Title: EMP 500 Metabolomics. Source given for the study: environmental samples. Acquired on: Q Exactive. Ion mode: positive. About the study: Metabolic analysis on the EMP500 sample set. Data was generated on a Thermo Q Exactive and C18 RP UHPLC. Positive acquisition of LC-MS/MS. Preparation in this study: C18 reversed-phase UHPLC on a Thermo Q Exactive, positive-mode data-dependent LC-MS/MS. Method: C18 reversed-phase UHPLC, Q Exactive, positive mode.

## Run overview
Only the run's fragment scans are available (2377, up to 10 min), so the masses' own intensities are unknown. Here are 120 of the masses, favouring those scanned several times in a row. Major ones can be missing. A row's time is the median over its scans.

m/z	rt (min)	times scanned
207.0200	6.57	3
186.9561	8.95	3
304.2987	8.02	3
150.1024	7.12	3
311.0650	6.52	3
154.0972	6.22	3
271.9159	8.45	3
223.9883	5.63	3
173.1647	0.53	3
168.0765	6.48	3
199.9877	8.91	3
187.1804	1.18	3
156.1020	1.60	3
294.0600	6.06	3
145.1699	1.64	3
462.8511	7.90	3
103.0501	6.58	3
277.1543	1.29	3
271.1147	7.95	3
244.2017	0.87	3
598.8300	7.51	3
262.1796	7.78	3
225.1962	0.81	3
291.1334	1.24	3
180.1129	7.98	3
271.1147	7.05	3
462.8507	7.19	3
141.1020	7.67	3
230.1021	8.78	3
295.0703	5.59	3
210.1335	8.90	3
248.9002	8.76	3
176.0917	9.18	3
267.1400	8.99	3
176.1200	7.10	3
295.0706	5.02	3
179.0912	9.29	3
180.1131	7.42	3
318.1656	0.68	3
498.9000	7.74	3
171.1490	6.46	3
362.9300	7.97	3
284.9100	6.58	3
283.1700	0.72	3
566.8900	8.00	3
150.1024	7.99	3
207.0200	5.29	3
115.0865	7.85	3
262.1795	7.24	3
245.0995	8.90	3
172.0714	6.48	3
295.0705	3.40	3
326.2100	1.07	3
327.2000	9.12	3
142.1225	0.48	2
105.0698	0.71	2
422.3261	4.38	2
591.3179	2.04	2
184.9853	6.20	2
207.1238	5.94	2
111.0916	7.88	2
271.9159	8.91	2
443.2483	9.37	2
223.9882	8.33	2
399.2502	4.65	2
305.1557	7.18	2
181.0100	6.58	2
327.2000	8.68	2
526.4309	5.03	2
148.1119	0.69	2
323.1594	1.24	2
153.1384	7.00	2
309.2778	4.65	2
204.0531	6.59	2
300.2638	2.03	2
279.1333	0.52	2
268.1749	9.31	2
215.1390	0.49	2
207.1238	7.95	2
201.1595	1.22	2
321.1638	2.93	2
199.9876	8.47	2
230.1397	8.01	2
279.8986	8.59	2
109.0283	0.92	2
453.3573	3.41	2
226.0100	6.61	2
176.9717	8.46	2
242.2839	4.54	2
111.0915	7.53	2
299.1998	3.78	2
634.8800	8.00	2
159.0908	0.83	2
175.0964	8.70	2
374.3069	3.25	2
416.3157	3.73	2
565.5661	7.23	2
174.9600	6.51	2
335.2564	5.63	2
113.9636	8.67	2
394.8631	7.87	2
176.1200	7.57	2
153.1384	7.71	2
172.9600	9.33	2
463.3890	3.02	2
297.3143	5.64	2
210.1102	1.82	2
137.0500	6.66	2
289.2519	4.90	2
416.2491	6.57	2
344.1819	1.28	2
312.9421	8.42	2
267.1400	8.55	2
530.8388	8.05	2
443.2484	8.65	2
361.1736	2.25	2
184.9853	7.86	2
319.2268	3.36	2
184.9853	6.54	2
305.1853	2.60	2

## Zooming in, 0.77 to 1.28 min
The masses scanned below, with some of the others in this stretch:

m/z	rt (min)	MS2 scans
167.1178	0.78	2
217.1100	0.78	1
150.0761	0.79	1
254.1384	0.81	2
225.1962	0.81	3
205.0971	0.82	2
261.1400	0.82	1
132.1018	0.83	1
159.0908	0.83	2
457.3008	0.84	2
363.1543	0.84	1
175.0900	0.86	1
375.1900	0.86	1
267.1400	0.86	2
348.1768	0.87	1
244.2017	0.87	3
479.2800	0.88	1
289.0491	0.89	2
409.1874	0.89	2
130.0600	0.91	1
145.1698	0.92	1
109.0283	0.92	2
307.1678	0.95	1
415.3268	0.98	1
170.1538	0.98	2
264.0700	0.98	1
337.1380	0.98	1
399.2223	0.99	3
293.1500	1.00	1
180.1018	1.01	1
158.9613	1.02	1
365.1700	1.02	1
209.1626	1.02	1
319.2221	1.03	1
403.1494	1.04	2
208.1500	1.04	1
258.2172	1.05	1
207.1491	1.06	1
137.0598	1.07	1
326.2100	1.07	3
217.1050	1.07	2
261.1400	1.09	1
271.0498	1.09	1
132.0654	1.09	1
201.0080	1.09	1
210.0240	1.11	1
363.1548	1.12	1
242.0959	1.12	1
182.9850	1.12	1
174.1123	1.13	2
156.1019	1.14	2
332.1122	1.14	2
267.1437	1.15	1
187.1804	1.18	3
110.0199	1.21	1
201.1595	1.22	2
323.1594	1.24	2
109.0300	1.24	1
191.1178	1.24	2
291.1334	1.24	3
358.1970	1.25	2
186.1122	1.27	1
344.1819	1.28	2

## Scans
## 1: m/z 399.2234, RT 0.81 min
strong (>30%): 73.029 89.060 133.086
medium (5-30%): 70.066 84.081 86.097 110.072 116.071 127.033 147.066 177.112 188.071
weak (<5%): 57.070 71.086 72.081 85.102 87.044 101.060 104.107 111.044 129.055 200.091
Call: Ion C17H35O10+, likely [M+H]+ of C17H34O10; structure open. Estimated probability 0.91.
Possible structures for C17H34O10 [M+H]+ (probability):
- O=COCCOCCOCCOCCOCCOCCOCCOCCO (in silico) (17%)
- O=C(O)CCOCCOCCOCCOCCOCCOCCOCCO (15%)
- not listed (68%)
Peak formulas, by exact mass:
- 73.029 = C3H5O2+
- 85.102 = C6H13+
- 89.060 = C4H9O2+
- 101.060 = C5H9O2+
- 133.086 = C6H13O3+
- 147.066 = C6H11O4+
- 177.112 = C8H17O4+

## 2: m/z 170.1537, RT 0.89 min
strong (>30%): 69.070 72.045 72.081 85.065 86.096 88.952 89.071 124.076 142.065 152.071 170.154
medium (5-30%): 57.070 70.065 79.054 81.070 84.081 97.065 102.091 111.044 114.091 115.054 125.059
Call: Ion C10H20NO+, likely [M+H]+ of C10H19NO; structure open.

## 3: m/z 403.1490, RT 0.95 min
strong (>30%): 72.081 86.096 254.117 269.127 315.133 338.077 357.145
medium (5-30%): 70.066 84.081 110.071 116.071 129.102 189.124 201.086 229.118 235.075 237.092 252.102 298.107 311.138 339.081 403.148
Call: Ion C20H23N2O7+, likely [M+H]+ of C20H22N2O7; structure open. Estimated probability 0.92.
Peak formulas, by exact mass:
- 70.066 = C4H8N+
- 72.081 = C4H10N+
- 84.081 = C5H10N+
- 86.096 = C5H12N+
- 116.071 = C5H10NO2+
- 129.102 = C6H13N2O+
- 189.124 = C8H17N2O3+
- 201.086 = C8H13N2O4+
- 229.118 = C10H17N2O4+
- 235.075 = C16H11O2+
- 237.092 = C16H13O2+
- 252.102 = C16H14NO2+
- 254.117 = C16H16NO2+
- 269.127 = C16H17N2O2+
- 298.107 = C17H16NO4+
- 311.138 = C18H19N2O3+ (C2H4O4 lost)
- 315.133 = C17H19N2O4+ (C3H4O3 lost)
- 357.145 = C19H21N2O5+ (CH2O2 lost)
- 403.148 = C20H23N2O7+ precursor

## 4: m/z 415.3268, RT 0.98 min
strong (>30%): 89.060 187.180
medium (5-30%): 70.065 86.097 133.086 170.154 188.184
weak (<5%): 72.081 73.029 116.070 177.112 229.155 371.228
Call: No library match. No formula scored well. Low-mass fragments fit 170.154 C10H20NO+, 89.060 C4H9O2+, 86.097 C5H12N+, 70.065 C4H8N+. Often a marker: 89.060 (polyethylene glycol unit), 86.097 (leucine or isoleucine immonium); isomers are possible.

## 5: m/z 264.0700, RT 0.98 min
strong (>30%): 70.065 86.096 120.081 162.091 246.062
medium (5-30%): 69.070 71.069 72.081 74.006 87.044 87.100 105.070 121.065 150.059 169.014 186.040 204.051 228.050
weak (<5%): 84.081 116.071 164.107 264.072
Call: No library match. No formula scored well. Low-mass fragments fit 121.065 C8H9O+, 120.081 C8H10N+, 105.070 C8H9+, 87.044 C4H7O2+, 72.081 C4H10N+, 70.065 C4H8N+, 69.070 C5H9+. Often a marker: 120.081 (phenylalanine immonium), 70.065 (proline immonium); isomers are possible.

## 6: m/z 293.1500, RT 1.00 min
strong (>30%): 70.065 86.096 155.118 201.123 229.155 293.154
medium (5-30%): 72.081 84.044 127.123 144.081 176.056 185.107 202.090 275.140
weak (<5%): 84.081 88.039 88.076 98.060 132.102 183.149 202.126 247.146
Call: Tentative composition C15H21N2O4+. This scan alone may not settle the call. Estimated probability 0.63.
Peak formulas, by exact mass:
- 70.065 = C4H8N+
- 72.081 = C4H10N+
- 84.044 = C4H6NO+
- 84.081 = C5H10N+
- 86.096 = C5H12N+
- 88.039 = C3H6NO2+
- 88.076 = C4H10NO+
- 98.060 = C5H8NO+
- 127.123 = C7H15N2+
- 132.102 = C6H14NO2+
- 144.081 = C10H10N+
- 155.118 = C8H15N2O+
- 185.107 = C12H13N2+
- 201.123 = C9H17N2O3+ (C6H4O lost)
- 275.140 = C15H19N2O3+ (H2O lost)

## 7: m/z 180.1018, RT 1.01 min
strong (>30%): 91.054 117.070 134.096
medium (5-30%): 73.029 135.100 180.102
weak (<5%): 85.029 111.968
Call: Likely Homophenylalanine, NC(CCc1ccccc1)C(=O)O (C10H13NO2, [M+H]+). Estimated probability 0.80.
Possible structures for C10H13NO2 [M+H]+ (probability):
- Homophenylalanine, NC(CCc1ccccc1)C(=O)O (80%)
- not listed (20%)
Peak formulas, by exact mass:
- 73.029 = C3H5O2+
- 91.054 = C7H7+ benzyl/tropylium
- 117.070 = C9H9+ (CH5NO2 lost)
- 134.096 = C9H12N+ (CH2O2 lost)
- 180.102 = C10H14NO2+ precursor

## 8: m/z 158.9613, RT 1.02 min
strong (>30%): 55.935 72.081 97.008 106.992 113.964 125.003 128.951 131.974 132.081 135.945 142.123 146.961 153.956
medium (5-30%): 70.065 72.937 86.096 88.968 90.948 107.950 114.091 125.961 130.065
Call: Reads as salt cluster ion. Estimated probability 0.80.

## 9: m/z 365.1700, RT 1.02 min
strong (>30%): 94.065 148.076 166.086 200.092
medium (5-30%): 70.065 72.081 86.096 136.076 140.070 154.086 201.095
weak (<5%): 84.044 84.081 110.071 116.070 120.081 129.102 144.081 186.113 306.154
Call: Tentative composition C18H25N2O6+. Estimated probability 0.53.
Peak formulas, by exact mass:
- 70.065 = C4H8N+
- 72.081 = C4H10N+
- 86.096 = C5H12N+
- 94.065 = C6H8N+
- 116.070 = C5H10NO2+
- 120.081 = C8H10N+
- 136.076 = C8H10NO+
- 140.070 = C7H10NO2+
- 148.076 = C9H10NO+
- 154.086 = C8H12NO2+
- 166.086 = C9H12NO2+
- 200.092 = C9H14NO4+

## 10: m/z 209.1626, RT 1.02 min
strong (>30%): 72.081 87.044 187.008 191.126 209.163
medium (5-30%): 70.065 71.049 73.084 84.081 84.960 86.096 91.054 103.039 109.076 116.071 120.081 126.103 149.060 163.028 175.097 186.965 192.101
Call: Composition C10H22N2NaO+; not identified further. This ion alone may not settle the call.

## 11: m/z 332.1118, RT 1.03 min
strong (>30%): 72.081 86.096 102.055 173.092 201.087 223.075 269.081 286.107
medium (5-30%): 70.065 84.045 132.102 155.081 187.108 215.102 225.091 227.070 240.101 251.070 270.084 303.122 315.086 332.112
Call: Ion C17H18NO6+, likely [M+H]+ of C17H17NO6; structure open. Estimated probability 0.92.
Possible structures for C17H17NO6 [M+H]+ (probability):
- NC(Cc1ccc(O)c(-c2cc(CC(=O)O)ccc2O)c1)C(=O)O (in silico) (15%)
- not listed (85%)
Peak formulas, by exact mass:
- 70.065 = C4H8N+
- 72.081 = C4H10N+
- 84.045 = C4H6NO+
- 86.096 = C5H12N+
- 102.055 = C4H8NO2+
- 223.075 = C15H11O2+
- 225.091 = C15H13O2+
- 227.070 = C14H11O3+
- 240.101 = C15H14NO2+ (C2H4O4 lost)
- 251.070 = C16H11O3+
- 269.081 = C16H13O4+ (CH5NO2 lost)
- 286.107 = C16H16NO4+ (CH2O2 lost)
- 315.086 = C17H15O6+ (NH3 lost)
- 332.112 = C17H18NO6+ precursor

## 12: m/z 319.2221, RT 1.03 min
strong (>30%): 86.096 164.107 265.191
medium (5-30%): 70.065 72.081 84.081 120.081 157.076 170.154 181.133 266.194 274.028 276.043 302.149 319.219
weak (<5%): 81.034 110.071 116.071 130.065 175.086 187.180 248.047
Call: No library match. Tentative formulas, best first: C15H31N2O5+, score 0.33. Precursor loses 3 H2O to 265.191. Low-mass fragments fit 120.081 C8H10N+, 86.096 C5H12N+, 84.081 C5H10N+, 72.081 C4H10N+, 70.065 C4H8N+. Often a marker: 86.096 (leucine or isoleucine immonium), 84.081 (lysine or pipecolate immonium); isomers are possible.

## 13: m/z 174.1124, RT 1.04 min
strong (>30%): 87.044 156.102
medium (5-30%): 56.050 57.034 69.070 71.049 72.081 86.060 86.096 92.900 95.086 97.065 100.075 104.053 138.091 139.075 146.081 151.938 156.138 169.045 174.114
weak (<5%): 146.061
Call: Ion C8H16NO3+, likely [M+H]+ of C8H15NO3; structure open. Estimated probability 0.85.
Peak formulas, by exact mass:
- 56.050 = C3H6N+
- 57.034 = C3H5O+
- 69.070 = C5H9+
- 71.049 = C4H7O+
- 72.081 = C4H10N+
- 86.060 = C4H8NO+ (C4H8O2 lost)
- 86.096 = C5H12N+ (C3H4O3 lost)
- 87.044 = C4H7O2+ (C4H9NO lost)
- 95.086 = C7H11+ (CH5NO3 lost)
- 97.065 = C6H9O+ (C2H7NO2 lost)
- 100.075 = C5H10NO+ (C3H6O2 lost)
- 138.091 = C8H12NO+ (2 H2O lost)
- 139.075 = C8H11O2+ (H2O + NH3 lost)
- 146.081 = C6H12NO3+ (C2H4 lost)
- 156.102 = C8H14NO2+ (H2O lost)
- 174.114 = C8H16NO3+ precursor

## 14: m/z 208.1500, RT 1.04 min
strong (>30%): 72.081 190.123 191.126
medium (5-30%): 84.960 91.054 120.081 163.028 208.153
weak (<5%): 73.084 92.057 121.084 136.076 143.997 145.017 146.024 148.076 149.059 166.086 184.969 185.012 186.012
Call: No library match. No formula scored well. Low-mass fragments fit 72.081 C4H10N+.

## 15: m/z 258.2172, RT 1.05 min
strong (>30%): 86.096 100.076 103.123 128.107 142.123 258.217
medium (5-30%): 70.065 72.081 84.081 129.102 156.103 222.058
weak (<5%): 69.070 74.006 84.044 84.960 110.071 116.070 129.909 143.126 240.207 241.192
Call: Ion C13H28N3O2+, likely [M+H]+ of C13H27N3O2; structure open. Estimated probability 0.95.
Possible structures for C13H27N3O2 [M+H]+ (probability):
- CCC(C)C(NC(C)=O)C(=O)NCCCCCN (in silico) (9%)
- CC(=O)NC(CC(C)C)C(=O)NCCCCCN (in silico) (5%)
- not listed (86%)
Peak formulas, by exact mass:
- 70.065 = C4H8N+
- 72.081 = C4H10N+
- 84.044 = C4H6NO+
- 84.081 = C5H10N+
- 86.096 = C5H12N+
- 100.076 = C5H10NO+
- 103.123 = C5H15N2+
- 116.070 = C5H10NO2+
- 128.107 = C7H14NO+
- 129.102 = C6H13N2O+
- 142.123 = C8H16NO+
- 156.103 = C8H14NO2+
- 258.217 = C13H28N3O2+ precursor

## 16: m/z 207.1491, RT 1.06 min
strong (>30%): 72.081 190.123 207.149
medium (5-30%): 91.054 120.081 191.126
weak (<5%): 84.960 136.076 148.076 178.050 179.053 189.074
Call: Ion C12H19N2O+, likely [M+H]+ of C12H18N2O; structure open. Estimated probability 0.99.
Possible structures for C12H18N2O [M+H]+ (probability):
- N-(4-aminobutyl)-2-phenylacetamide, NCCCCNC(=O)Cc1ccccc1 (in silico) (22%)
- not listed (78%)
Peak formulas, by exact mass:
- 72.081 = C4H10N+
- 91.054 = C7H7+
- 120.081 = C8H10N+ (C4H9NO lost)
- 190.123 = C12H16NO+ (NH3 lost)
- 207.149 = C12H19N2O+ precursor

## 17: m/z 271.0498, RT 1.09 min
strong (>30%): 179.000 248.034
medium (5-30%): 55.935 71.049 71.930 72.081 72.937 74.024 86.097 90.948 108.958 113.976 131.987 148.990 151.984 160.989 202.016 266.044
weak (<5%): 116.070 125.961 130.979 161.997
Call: Likely iron adduct ion: FeC10H17NO4+. Estimated probability 0.86.

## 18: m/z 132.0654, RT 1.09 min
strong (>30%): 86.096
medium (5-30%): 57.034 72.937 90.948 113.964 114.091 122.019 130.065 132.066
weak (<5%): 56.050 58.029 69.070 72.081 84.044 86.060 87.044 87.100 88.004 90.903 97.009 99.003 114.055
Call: Tentative composition C5H10NO3+. Much of the strong signal is not assigned to this ion.

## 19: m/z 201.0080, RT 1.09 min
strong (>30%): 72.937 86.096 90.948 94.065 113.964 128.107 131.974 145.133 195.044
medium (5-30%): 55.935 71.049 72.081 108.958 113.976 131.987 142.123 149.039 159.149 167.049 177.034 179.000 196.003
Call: Reads as inorganic or metal-containing ion. Estimated probability 0.80.

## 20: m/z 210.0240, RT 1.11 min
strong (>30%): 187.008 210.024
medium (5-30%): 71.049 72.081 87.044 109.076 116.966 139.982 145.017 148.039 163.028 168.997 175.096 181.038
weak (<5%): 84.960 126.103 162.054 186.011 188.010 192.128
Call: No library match. No formula scored well.

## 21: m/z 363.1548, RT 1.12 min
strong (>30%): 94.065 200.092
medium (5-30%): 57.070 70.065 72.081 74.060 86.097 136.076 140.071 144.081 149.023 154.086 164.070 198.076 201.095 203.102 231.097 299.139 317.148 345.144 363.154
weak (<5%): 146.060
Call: Tentative composition C18H23N2O6+. This ion alone may not settle the call. Estimated probability 0.65.
Peak formulas, by exact mass:
- 57.070 = C4H9+
- 70.065 = C4H8N+
- 72.081 = C4H10N+
- 74.060 = C3H8NO+
- 86.097 = C5H12N+
- 94.065 = C6H8N+
- 136.076 = C8H10NO+
- 140.071 = C7H10NO2+
- 144.081 = C10H10N+
- 146.060 = C9H8NO+
- 149.023 = C8H5O3+
- 154.086 = C8H12NO2+
- 164.070 = C9H10NO2+
- 198.076 = C9H12NO4+
- 200.092 = C9H14NO4+
- 203.102 = C8H15N2O4+
- 231.097 = C9H15N2O5+
- 299.139 = C17H19N2O3+ (CH2O2 + H2O lost)
- 317.148 = C17H21N2O4+ (CH2O2 lost)
- 345.144 = C18H21N2O5+ (H2O lost)
- 363.154 = C18H23N2O6+ precursor

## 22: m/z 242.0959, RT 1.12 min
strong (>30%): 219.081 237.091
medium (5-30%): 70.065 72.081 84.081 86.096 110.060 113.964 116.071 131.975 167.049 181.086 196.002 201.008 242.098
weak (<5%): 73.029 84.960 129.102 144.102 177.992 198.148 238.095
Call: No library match. No formula scored well. Low-mass fragments fit 116.071 C5H10NO2+, 110.060 C6H8NO+, 86.096 C5H12N+, 84.081 C5H10N+, 72.081 C4H10N+, 70.065 C4H8N+.

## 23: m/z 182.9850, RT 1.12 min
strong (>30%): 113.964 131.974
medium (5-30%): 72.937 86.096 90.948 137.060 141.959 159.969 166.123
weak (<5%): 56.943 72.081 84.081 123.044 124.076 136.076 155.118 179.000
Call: Reads as inorganic or metal-containing ion. Estimated probability 0.80.

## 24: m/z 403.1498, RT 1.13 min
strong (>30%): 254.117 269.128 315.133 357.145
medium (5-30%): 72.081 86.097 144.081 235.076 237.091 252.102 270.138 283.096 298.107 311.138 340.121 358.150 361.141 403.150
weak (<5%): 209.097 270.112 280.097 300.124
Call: Ion C20H23N2O7+, likely [M+H]+ of C20H22N2O7; structure open. Estimated probability 0.90. Likely class: Carboxylic acids and derivatives.
Peak formulas, by exact mass:
- 72.081 = C4H10N+
- 86.097 = C5H12N+
- 144.081 = C10H10N+
- 209.097 = C15H13O+
- 235.076 = C16H11O2+
- 237.091 = C16H13O2+
- 252.102 = C16H14NO2+
- 254.117 = C16H16NO2+
- 269.128 = C16H17N2O2+
- 270.112 = C16H16NO3+
- 280.097 = C17H14NO3+
- 283.096 = C17H15O4+
- 298.107 = C17H16NO4+
- 300.124 = C17H18NO4+
- 311.138 = C18H19N2O3+ (C2H4O4 lost)
- 315.133 = C17H19N2O4+ (C3H4O3 lost)
- 357.145 = C19H21N2O5+ (CH2O2 lost)
- 403.150 = C20H23N2O7+ precursor

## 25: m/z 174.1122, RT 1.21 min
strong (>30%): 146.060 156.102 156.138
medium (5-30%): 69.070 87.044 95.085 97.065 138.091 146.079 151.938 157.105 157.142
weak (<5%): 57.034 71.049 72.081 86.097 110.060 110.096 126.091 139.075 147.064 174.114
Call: Ion C8H16NO3+, likely [M+H]+ of C8H15NO3; structure open. This scan alone may not settle the call. Estimated probability 0.86.
Peak formulas, by exact mass:
- 69.070 = C5H9+
- 87.044 = C4H7O2+ (C4H9NO lost)
- 95.085 = C7H11+ (CH5NO3 lost)
- 97.065 = C6H9O+ (C2H7NO2 lost)
- 138.091 = C8H12NO+ (2 H2O lost)
- 139.075 = C8H11O2+ (H2O + NH3 lost)
- 156.102 = C8H14NO2+ (H2O lost)
- 174.114 = C8H16NO3+ precursor

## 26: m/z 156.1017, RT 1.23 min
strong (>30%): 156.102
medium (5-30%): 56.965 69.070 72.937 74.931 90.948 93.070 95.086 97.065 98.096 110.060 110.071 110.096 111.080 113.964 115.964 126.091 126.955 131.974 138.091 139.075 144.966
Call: Comes out with scan 13, and the two masses fit one molecule, C8H15NO3, as [M+H]+ there and [M+H-H2O]+ here. The ion is then C8H14NO2+.
Peak formulas, by exact mass:
- 69.070 = C5H9+ (C3H5NO2 lost)
- 93.070 = C7H9+ (CH5NO2 lost)
- 95.086 = C7H11+ (CH3NO2 lost)
- 97.065 = C6H9O+ (C2H5NO lost)
- 98.096 = C6H12N+ (C2H2O2 lost)
- 110.060 = C6H8NO+ (C2H6O lost)
- 110.096 = C7H12N+ (CH2O2 lost)
- 111.080 = C7H11O+ (CH3NO lost)
- 126.091 = C7H12NO+ (CH2O lost)
- 138.091 = C8H12NO+ (H2O lost)
- 139.075 = C8H11O2+ (NH3 lost)
- 156.102 = C8H14NO2+ precursor

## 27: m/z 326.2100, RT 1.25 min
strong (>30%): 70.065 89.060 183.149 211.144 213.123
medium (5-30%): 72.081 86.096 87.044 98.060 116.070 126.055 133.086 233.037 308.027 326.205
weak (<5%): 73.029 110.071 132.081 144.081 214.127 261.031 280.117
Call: Ion C16H28N3O4+, likely [M+H]+ of C16H27N3O4; structure open. Estimated probability 0.75.
Possible structures for C16H27N3O4 [M+H]+ (probability):
- Ile-Pro-Pro, CCC(C)C(N)C(=O)N1CCCC1C(=O)N1CCCC1C(=O)O (18%)
- Leu-Pro-Pro, CC(C)CC(N)C(=O)N1CCCC1C(=O)N1CCCC1C(=O)O (11%)
- not listed (71%)
Peak formulas, by exact mass:
- 70.065 = C4H8N+
- 72.081 = C4H10N+
- 73.029 = C3H5O2+
- 86.096 = C5H12N+
- 87.044 = C4H7O2+
- 98.060 = C5H8NO+
- 110.071 = C5H8N3+
- 116.070 = C5H10NO2+
- 126.055 = C6H8NO2+
- 132.081 = C9H10N+
- 183.149 = C10H19N2O+
- 211.144 = C11H19N2O2+
- 213.123 = C10H17N2O3+
- 326.205 = C16H28N3O4+ precursor

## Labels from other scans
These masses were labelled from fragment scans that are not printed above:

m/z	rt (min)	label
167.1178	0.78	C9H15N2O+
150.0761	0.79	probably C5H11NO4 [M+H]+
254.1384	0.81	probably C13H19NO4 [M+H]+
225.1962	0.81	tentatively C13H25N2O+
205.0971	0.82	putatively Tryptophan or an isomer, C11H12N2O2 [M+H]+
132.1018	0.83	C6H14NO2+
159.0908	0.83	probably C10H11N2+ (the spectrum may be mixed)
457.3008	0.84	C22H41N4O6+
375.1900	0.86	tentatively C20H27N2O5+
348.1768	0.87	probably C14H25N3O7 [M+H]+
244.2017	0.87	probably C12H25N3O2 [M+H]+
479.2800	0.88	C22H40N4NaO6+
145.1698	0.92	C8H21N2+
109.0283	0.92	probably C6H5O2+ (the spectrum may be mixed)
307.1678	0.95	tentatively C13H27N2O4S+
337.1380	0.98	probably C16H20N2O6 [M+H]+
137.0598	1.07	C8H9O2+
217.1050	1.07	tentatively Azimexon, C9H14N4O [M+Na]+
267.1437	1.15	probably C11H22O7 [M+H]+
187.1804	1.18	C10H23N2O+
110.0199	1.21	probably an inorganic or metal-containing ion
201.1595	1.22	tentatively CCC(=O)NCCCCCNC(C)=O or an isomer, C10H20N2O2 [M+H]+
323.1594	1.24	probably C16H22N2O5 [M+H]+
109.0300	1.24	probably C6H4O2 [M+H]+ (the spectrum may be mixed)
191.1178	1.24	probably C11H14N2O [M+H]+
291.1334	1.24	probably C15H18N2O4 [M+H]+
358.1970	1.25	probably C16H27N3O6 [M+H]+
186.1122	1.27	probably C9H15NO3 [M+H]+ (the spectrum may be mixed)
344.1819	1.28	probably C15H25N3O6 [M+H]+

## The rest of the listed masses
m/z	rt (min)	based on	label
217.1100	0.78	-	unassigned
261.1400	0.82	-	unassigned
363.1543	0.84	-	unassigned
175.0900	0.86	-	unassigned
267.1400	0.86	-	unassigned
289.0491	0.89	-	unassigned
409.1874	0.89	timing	probably [2M+H]+ of the molecule that gives 205.0971 (putatively Tryptophan or an isomer)
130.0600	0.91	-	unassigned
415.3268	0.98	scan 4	unassigned
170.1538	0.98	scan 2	probably C10H19NO [M+H]+
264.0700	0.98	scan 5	unassigned
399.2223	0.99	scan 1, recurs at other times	probably C17H34O10 [M+H]+ (perhaps background, or a peak's tail)
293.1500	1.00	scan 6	tentatively C15H21N2O4+
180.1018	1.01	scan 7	likely Homophenylalanine, C10H13NO2 [M+H]+
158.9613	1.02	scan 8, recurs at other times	probably a salt cluster ion (perhaps background, or a peak's tail)
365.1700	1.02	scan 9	tentatively C18H25N2O6+
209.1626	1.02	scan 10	probably C10H22N2NaO+
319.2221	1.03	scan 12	unassigned
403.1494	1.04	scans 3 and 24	probably C20H22N2O7 [M+H]+
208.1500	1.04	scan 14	unassigned
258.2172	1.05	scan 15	probably C13H27N3O2 [M+H]+
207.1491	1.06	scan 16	probably C12H18N2O [M+H]+
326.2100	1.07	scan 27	probably C16H27N3O4 [M+H]+
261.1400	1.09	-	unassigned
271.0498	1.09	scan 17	probably an iron adduct ion
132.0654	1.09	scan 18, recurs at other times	tentatively C5H10NO3+ (the spectrum may be mixed) (perhaps background, or a peak's tail)
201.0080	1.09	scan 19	probably an inorganic or metal-containing ion
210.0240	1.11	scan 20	unassigned
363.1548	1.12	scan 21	tentatively C18H23N2O6+
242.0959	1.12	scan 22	unassigned
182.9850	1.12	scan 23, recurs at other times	probably an inorganic or metal-containing ion (perhaps background, or a peak's tail)
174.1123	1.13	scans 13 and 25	probably C8H15NO3 [M+H]+
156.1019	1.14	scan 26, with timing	probably [M+H-H2O]+ of the molecule that gives 174.1123 (C8H15NO3)
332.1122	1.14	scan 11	probably C17H17NO6 [M+H]+

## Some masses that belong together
- At 0.82 min, 2 masses probably come from one molecule, putatively Tryptophan or an isomer (C11H12N2O2): 205.0971 [M+H]+ and 409.1874 [2M+H]+.
- At 1.13 min, 2 masses probably come from one molecule, C8H15NO3: 174.1123 [M+H]+ and 156.1019 [M+H-H2O]+.